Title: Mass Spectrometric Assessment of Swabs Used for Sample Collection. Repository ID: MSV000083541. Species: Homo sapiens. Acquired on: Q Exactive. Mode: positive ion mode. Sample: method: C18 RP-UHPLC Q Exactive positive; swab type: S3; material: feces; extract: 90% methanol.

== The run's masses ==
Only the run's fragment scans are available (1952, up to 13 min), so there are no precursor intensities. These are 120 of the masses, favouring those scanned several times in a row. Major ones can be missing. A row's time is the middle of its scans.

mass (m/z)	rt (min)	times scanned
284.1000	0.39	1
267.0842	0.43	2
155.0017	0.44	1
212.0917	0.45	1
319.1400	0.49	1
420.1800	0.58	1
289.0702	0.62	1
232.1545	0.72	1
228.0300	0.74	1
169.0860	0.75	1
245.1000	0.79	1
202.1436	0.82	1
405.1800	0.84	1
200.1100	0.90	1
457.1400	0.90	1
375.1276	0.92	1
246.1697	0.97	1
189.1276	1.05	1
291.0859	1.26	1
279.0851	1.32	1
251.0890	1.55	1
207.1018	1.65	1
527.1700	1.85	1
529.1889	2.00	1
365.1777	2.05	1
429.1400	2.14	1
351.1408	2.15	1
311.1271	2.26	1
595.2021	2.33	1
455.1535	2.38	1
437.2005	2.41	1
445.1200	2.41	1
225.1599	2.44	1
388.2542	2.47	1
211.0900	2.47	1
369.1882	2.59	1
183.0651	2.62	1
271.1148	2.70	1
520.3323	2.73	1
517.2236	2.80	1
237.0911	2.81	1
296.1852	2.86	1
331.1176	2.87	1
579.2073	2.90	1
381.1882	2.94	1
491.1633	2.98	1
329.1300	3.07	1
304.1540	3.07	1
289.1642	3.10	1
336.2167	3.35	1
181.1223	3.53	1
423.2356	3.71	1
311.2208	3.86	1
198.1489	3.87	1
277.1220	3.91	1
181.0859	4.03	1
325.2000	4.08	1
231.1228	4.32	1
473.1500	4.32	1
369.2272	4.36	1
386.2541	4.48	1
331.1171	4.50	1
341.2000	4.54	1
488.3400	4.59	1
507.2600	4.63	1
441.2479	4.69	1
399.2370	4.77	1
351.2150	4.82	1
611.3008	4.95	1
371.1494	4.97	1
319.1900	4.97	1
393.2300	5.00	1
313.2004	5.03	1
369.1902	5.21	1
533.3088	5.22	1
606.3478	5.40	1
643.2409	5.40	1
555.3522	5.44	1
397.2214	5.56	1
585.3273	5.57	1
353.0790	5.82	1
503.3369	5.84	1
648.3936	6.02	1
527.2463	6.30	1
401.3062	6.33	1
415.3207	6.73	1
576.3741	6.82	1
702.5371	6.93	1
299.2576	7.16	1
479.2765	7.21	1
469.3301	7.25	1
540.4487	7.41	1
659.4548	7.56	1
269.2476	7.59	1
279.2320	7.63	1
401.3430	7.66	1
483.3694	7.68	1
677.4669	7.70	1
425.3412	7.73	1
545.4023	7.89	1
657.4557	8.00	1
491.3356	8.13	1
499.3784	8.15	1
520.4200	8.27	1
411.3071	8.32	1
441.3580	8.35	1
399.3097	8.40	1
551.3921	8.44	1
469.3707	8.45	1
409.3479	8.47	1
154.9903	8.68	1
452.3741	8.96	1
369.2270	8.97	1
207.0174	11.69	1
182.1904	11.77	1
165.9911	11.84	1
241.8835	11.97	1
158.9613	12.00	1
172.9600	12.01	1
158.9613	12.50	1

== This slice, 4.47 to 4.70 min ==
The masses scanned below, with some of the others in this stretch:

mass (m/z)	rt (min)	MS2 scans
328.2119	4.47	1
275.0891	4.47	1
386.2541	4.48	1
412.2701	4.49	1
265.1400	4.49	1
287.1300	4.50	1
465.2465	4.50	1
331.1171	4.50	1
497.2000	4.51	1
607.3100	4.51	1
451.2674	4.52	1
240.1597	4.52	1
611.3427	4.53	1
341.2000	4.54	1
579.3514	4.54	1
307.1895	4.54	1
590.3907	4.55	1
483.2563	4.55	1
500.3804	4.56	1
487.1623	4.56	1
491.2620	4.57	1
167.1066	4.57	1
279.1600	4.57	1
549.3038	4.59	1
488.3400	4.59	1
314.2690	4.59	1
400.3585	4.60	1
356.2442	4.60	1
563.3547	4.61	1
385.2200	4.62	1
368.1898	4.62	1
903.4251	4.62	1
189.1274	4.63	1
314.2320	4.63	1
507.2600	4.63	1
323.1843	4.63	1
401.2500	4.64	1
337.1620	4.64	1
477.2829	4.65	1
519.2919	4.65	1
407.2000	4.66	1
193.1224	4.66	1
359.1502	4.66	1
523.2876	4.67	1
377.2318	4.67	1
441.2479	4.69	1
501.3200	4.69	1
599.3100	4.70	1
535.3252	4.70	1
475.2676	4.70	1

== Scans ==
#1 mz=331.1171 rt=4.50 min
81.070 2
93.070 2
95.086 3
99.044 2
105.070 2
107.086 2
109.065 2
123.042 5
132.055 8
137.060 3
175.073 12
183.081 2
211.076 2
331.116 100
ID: Ion formula probably C16H20NaO6+.
Peak assignments:
- m/z 331.116 C16H20NaO6+ precursor
- m/z 211.076 C14H11O2+
- m/z 183.081 C13H11O+
- m/z 175.073 C9H12NaO2+
- m/z 137.060 C8H9O2+
- m/z 123.042 C5H8NaO2+
- m/z 109.065 C7H9O+
- m/z 107.086 C8H11+
- m/z 105.070 C8H9+
- m/z 99.044 C5H7O2+
- m/z 95.086 C7H11+
- m/z 93.070 C7H9+
- m/z 81.070 C6H9+

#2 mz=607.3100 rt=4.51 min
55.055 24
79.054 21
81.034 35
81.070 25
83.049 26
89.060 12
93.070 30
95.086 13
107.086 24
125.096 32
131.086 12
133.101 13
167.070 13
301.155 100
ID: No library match. No confident formula. Low-mass fragments fit 131.086 C10H11+, 107.086 C8H11+, 95.086 C7H11+, 93.070 C7H9+, 89.060 C4H9O2+, 83.049 C5H7O+, 81.070 C6H9+, 81.034 C5H5O+, 79.054 C6H7+, 55.055 C4H7+.

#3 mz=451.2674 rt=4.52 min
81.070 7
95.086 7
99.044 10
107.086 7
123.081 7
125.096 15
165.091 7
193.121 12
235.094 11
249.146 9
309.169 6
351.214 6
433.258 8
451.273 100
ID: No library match. Candidate ion formulas, none certain: C23H40NaO7+ 0.41. Losses from the precursor: H2O to 433.258. Low-mass fragments fit 123.081 C8H11O+, 107.086 C8H11+, 99.044 C5H7O2+, 95.086 C7H11+, 81.070 C6H9+.

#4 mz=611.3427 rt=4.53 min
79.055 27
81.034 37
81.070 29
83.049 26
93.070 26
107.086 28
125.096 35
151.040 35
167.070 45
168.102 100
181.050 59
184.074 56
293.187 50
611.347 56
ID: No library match. No confident formula. Low-mass fragments fit 107.086 C8H11+, 93.070 C7H9+, 83.049 C5H7O+, 81.070 C6H9+, 81.034 C5H5O+, 79.055 C6H7+.

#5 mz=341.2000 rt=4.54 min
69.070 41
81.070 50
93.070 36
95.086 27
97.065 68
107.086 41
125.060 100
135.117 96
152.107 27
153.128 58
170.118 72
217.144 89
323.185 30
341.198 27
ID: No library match. No confident formula. Low-mass fragments fit 170.118 C9H16NO2+, 153.128 C10H17O+, 152.107 C9H14NO+, 135.117 C10H15+, 125.060 C7H9O2+, 107.086 C8H11+, 97.065 C6H9O+, 95.086 C7H11+, 93.070 C7H9+, 81.070 C6H9+, 69.070 C5H9+.

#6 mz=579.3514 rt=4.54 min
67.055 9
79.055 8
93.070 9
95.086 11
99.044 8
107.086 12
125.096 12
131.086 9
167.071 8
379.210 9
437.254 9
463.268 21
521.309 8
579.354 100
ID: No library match. Candidate ion formulas, none certain: C30H52NaO9+ 0.12. Low-mass fragments fit 131.086 C10H11+, 107.086 C8H11+, 99.044 C5H7O2+, 95.086 C7H11+, 93.070 C7H9+, 79.055 C6H7+, 67.055 C5H7+.

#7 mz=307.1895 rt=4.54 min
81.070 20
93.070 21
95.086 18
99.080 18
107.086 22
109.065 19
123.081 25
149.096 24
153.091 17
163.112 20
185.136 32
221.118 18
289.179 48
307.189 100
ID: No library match. No confident formula. Losses from the precursor: H2O to 289.179. Low-mass fragments fit 163.112 C11H15O+, 149.096 C10H13O+, 123.081 C8H11O+, 109.065 C7H9O+, 107.086 C8H11+, 99.080 C6H11O+, 95.086 C7H11+, 93.070 C7H9+, 81.070 C6H9+.

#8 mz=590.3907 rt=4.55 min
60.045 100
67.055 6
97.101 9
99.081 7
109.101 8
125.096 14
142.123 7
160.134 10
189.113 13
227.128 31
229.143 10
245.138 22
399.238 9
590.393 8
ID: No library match. Candidate ion formulas, none certain: C30H56NO10+ 0.51. Assuming C30H56NO10+: fragment formulas: 399.238 C21H35O7+, 245.138 C12H21O5+, 229.143 C12H21O4+, 227.128 C12H19O4+, 189.113 C9H17O4+, 160.134 C8H18NO2+, 109.101 C8H13+, 99.081 C6H11O+, 97.101 C7H13+, 67.055 C5H7+.

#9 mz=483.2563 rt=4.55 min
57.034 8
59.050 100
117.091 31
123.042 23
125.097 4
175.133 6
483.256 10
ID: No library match. Candidate ion formulas, none certain: C23H40NaO9+ 0.24. Low-mass fragments fit 117.091 C6H13O2+, 59.050 C3H7O+, 57.034 C3H5O+.

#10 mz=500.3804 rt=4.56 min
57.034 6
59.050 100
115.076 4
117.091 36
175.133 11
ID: Likely PPG (8), CC(O)COC(C)COC(C)COC(C)COC(C)COC(C)COC(C)COC(C)CO (C24H50O9, [M+NH4]+). Class: Organooxygen compounds.
Structure candidates for C24H50O9 [M+NH4]+, most likely first:
- PPG (8), CC(O)COC(C)COC(C)COC(C)COC(C)COC(C)COC(C)COC(C)CO 0.71
- CC(O)COC(C)COC(C)COC(C)COCC(C)OCC(C)OCC(C)OCC(C)O 0.06
- none of these 0.23
Peak assignments:
- m/z 175.133 C9H19O3+
- m/z 117.091 C6H13O2+
- m/z 115.076 C6H11O2+
- m/z 59.050 C3H7O+
- m/z 57.034 C3H5O+

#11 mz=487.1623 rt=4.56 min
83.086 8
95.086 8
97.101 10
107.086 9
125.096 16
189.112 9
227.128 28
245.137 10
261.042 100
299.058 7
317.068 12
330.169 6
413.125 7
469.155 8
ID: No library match. Candidate ion formulas, none certain: C22H31O10S+ 0.82. The first would be C22H30O10S as [M+H]+. Assuming C22H31O10S+: assigned product ions: 413.125 C19H25O8S+, 317.068 C13H17O7S+, 299.058 C13H15O6S+, 261.042 C10H13O6S+, 245.137 C16H21S+, 227.128 C12H19O4+, 189.112 C9H17O4+, 107.086 C8H11+, 97.101 C7H13+, 95.086 C7H11+, 83.086 C6H11+.

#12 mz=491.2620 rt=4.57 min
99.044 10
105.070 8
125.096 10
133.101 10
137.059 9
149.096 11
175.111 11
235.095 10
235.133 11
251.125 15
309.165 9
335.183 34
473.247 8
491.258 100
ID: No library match. No confident formula. Low-mass fragments fit 149.096 C10H13O+, 105.070 C8H9+, 99.044 C5H7O2+.

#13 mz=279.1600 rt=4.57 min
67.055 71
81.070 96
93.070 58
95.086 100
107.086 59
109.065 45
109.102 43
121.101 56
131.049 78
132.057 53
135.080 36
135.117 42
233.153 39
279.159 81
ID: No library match. Candidate ion formulas, none certain: C16H23O4+ 0.85. The first would be C16H22O4 as [M+H]+. Assuming C16H23O4+: assigned ions: 233.153 C15H21O2+, 135.117 C10H15+, 135.080 C9H11O+, 131.049 C9H7O+, 109.102 C8H13+, 109.065 C7H9O+, 107.086 C8H11+, 95.086 C7H11+, 93.070 C7H9+, 81.070 C6H9+, 67.055 C5H7+.

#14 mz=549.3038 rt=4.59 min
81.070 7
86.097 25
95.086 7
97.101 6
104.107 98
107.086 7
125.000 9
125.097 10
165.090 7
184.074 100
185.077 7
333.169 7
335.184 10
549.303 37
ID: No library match. No confident formula. Low-mass fragments fit 107.086 C8H11+, 104.107 C5H14NO+, 97.101 C7H13+, 95.086 C7H11+, 86.097 C5H12N+, 81.070 C6H9+.

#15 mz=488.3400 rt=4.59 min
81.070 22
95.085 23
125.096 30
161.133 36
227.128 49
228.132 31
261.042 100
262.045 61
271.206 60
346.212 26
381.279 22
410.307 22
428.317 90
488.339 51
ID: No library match. No confident formula. Low-mass fragments fit 161.133 C12H17+, 95.085 C7H11+, 81.070 C6H9+.

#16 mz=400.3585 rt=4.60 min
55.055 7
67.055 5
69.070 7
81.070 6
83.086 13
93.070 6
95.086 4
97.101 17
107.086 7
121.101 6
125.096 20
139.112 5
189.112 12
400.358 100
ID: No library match. Candidate ion formulas, none certain: C27H46NO+ 0.40. Low-mass fragments fit 139.112 C9H15O+, 107.086 C8H11+, 97.101 C7H13+, 95.086 C7H11+, 93.070 C7H9+, 83.086 C6H11+, 81.070 C6H9+, 69.070 C5H9+, 67.055 C5H7+, 55.055 C4H7+.

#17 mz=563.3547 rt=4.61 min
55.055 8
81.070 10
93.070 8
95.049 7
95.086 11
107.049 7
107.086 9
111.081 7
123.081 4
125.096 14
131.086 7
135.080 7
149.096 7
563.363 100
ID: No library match. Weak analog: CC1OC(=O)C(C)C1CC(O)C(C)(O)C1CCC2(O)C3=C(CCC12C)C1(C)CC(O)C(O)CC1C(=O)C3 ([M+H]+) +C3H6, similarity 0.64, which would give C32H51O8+. Candidate ion formulas, none certain: C27H51N2O10+ 0.15. Low-mass fragments fit 149.096 C10H13O+, 135.080 C9H11O+, 131.086 C10H11+, 123.081 C8H11O+, 111.081 C7H11O+, 107.086 C8H11+, 107.049 C7H7O+, 95.086 C7H11+, 95.049 C6H7O+, 93.070 C7H9+, 81.070 C6H9+, 55.055 C4H7+.

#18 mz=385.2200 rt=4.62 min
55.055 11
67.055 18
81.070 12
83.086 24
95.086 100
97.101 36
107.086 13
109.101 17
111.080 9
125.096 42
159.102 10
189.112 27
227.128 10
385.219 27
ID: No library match. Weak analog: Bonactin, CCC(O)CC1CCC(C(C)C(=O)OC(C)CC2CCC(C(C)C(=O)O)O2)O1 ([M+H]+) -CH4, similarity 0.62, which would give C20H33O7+. Candidate ion formulas, none certain: C18H34NaO7+ 0.11. Low-mass fragments fit 159.102 C8H15O3+, 111.080 C7H11O+, 109.101 C8H13+, 107.086 C8H11+, 97.101 C7H13+, 95.086 C7H11+, 83.086 C6H11+, 81.070 C6H9+, 67.055 C5H7+, 55.055 C4H7+.

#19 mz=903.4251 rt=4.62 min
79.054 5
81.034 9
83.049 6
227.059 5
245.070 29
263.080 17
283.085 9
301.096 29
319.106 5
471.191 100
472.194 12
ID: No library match. No confident formula. Low-mass fragments fit 83.049 C5H7O+, 81.034 C5H5O+, 79.054 C6H7+.

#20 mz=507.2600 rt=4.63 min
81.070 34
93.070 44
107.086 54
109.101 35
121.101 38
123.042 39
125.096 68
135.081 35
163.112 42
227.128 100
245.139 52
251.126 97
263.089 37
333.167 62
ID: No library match. Candidate ion formulas, none certain: C28H35N4O5+ 0.15. Low-mass fragments fit 163.112 C11H15O+, 135.081 C9H11O+, 109.101 C8H13+, 107.086 C8H11+, 93.070 C7H9+, 81.070 C6H9+.

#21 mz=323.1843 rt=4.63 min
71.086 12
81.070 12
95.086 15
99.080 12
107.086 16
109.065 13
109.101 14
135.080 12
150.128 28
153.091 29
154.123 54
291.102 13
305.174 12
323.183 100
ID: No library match. No confident formula. Losses from the precursor: H2O to 305.174. Low-mass fragments fit 154.123 C9H16NO+, 150.128 C10H16N+, 135.080 C9H11O+, 109.101 C8H13+, 109.065 C7H9O+, 107.086 C8H11+, 99.080 C6H11O+, 95.086 C7H11+, 81.070 C6H9+, 71.086 C5H11+.

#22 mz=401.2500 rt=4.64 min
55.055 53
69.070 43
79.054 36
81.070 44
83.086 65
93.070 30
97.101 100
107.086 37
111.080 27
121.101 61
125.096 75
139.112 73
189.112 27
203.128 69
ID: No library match. No confident formula. Low-mass fragments fit 139.112 C9H15O+, 111.080 C7H11O+, 107.086 C8H11+, 97.101 C7H13+, 93.070 C7H9+, 83.086 C6H11+, 81.070 C6H9+, 79.054 C6H7+, 69.070 C5H9+, 55.055 C4H7+.

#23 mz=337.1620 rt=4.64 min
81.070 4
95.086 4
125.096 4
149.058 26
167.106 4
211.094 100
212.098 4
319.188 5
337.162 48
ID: Likely formula C16H26O6 ([M+Na]+, ion C16H26NaO6+).
Peak assignments:
- m/z 337.162 C16H26NaO6+ precursor
- m/z 211.094 C9H16NaO4+
- m/z 167.106 C10H15O2+
- m/z 149.058 C7H10NaO2+
- m/z 95.086 C7H11+
- m/z 81.070 C6H9+

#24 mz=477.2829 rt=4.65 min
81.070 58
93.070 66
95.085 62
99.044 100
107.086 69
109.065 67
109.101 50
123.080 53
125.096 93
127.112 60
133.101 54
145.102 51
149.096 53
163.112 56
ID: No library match. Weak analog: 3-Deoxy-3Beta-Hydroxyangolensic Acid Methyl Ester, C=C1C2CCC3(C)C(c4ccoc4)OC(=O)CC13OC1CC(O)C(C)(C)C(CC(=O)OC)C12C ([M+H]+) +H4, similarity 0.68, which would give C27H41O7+. Candidate ion formulas, none certain: C27H41O7+ 0.68; C31H41O2S+ 0.10. The first would be C27H40O7 as [M+H]+. Assuming C27H41O7+: assigned ions: 163.112 C11H15O+, 149.096 C10H13O+, 145.102 C11H13+, 127.112 C8H15O+, 123.080 C8H11O+, 109.101 C8H13+, 109.065 C7H9O+, 107.086 C8H11+, 99.044 C5H7O2+, 95.085 C7H11+, 93.070 C7H9+, 81.070 C6H9+.

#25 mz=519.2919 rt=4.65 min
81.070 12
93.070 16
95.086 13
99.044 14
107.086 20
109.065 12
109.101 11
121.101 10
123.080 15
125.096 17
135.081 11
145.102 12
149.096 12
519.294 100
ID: Likely formula C27H44O8 ([M+Na]+, ion C27H44NaO8+).
Structure candidates for C27H44O8 [M+Na]+, most likely first:
- muristerone a, CC(C)CCC(O)C(C)(O)C1CCC2(O)C3=CC(=O)C4(O)CC(O)C(O)CC4(C)C3C(O)CC12C 0.07
- CC(C)(O)CCC(O)C(C)(O)C1CCC2(O)C3=CC(=O)C4(O)CC(O)C(O)CC4(C)C3CCC12C 0.06
- Turkesterone, CC(C)(O)CCC(O)C(C)(O)C1CCC2(O)C3=CC(=O)C4CC(O)C(O)CC4(C)C3C(O)CC12C 0.06
- none of these 0.81
Peak assignments:
- m/z 519.294 C27H44NaO8+ precursor
- m/z 149.096 C10H13O+
- m/z 145.102 C11H13+
- m/z 135.081 C9H11O+
- m/z 123.080 C8H11O+
- m/z 109.101 C8H13+
- m/z 109.065 C7H9O+
- m/z 107.086 C8H11+
- m/z 99.044 C5H7O2+
- m/z 95.086 C7H11+
- m/z 93.070 C7H9+
- m/z 81.070 C6H9+

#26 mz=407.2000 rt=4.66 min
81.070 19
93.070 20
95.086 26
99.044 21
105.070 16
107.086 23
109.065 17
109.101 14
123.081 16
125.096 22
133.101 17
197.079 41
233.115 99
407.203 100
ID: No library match. No confident formula. Low-mass fragments fit 123.081 C8H11O+, 109.101 C8H13+, 109.065 C7H9O+, 107.086 C8H11+, 105.070 C8H9+, 99.044 C5H7O2+, 95.086 C7H11+, 93.070 C7H9+, 81.070 C6H9+.

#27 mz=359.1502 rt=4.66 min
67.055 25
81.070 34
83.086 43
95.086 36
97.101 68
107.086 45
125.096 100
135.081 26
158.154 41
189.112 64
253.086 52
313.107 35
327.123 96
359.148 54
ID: Ion formula probably C20H23O6+.
Structure candidates for C20H22O6 [M+H]+, most likely first:
- pinoresinol, COc1cc(C2OCC3C(c4ccc(O)c(OC)c4)OCC23)ccc1O 0.08
- Columbin, CC12CC(c3ccoc3)OC(=O)C1CCC1(C)C2C2C=CC1(O)C(=O)O2 0.05
- none of these 0.87
Peak assignments:
- m/z 359.148 C20H23O6+ precursor
- m/z 327.123 C19H19O5+ (CH4O lost)
- m/z 313.107 C18H17O5+ (C2H6O lost)
- m/z 253.086 C16H13O3+
- m/z 189.112 C9H17O4+
- m/z 135.081 C9H11O+
- m/z 107.086 C8H11+
- m/z 97.101 C7H13+
- m/z 95.086 C7H11+
- m/z 83.086 C6H11+
- m/z 81.070 C6H9+
- m/z 67.055 C5H7+

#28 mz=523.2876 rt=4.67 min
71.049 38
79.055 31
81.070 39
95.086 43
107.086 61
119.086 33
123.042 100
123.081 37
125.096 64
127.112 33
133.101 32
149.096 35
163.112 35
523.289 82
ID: Ion formula probably C28H43O9+. The call may need more than this one scan.
Peak assignments:
- m/z 523.289 C28H43O9+ precursor
- m/z 163.112 C11H15O+
- m/z 149.096 C10H13O+
- m/z 127.112 C8H15O+
- m/z 123.081 C8H11O+
- m/z 119.086 C9H11+
- m/z 107.086 C8H11+
- m/z 95.086 C7H11+
- m/z 81.070 C6H9+
- m/z 79.055 C6H7+
- m/z 71.049 C4H7O+

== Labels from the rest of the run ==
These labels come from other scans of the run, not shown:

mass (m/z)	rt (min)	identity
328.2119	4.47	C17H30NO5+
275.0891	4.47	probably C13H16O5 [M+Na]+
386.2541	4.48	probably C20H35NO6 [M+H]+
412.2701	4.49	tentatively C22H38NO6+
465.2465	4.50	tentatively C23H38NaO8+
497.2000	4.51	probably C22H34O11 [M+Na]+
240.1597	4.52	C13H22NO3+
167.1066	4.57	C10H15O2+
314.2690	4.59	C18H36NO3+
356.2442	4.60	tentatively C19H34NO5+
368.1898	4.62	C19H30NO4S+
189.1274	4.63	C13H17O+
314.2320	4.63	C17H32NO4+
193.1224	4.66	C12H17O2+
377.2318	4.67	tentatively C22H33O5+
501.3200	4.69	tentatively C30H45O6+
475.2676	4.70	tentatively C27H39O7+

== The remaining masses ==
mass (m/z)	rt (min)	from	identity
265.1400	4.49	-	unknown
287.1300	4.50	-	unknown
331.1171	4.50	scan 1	tentatively C16H20NaO6+
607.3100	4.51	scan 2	unknown
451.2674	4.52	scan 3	unknown
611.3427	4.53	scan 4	unknown
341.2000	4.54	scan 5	unknown
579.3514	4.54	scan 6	unknown
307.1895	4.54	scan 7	unknown
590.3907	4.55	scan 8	unknown
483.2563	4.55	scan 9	unknown
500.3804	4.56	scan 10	likely PPG (8), C24H50O9 [M+NH4]+, usually a lab contaminant
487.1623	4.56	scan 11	unknown
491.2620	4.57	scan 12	unknown
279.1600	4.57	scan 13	unknown
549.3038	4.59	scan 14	unknown
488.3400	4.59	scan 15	unknown
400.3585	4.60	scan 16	unknown
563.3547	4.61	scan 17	unknown
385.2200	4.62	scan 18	unknown
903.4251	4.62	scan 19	unknown
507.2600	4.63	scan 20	unknown
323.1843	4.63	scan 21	unknown
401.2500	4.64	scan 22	unknown
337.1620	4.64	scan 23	probably C16H26O6 [M+Na]+
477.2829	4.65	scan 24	unknown
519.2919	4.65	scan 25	probably C27H44O8 [M+Na]+
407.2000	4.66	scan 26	unknown
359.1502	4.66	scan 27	tentatively C20H23O6+
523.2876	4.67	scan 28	tentatively C28H43O9+
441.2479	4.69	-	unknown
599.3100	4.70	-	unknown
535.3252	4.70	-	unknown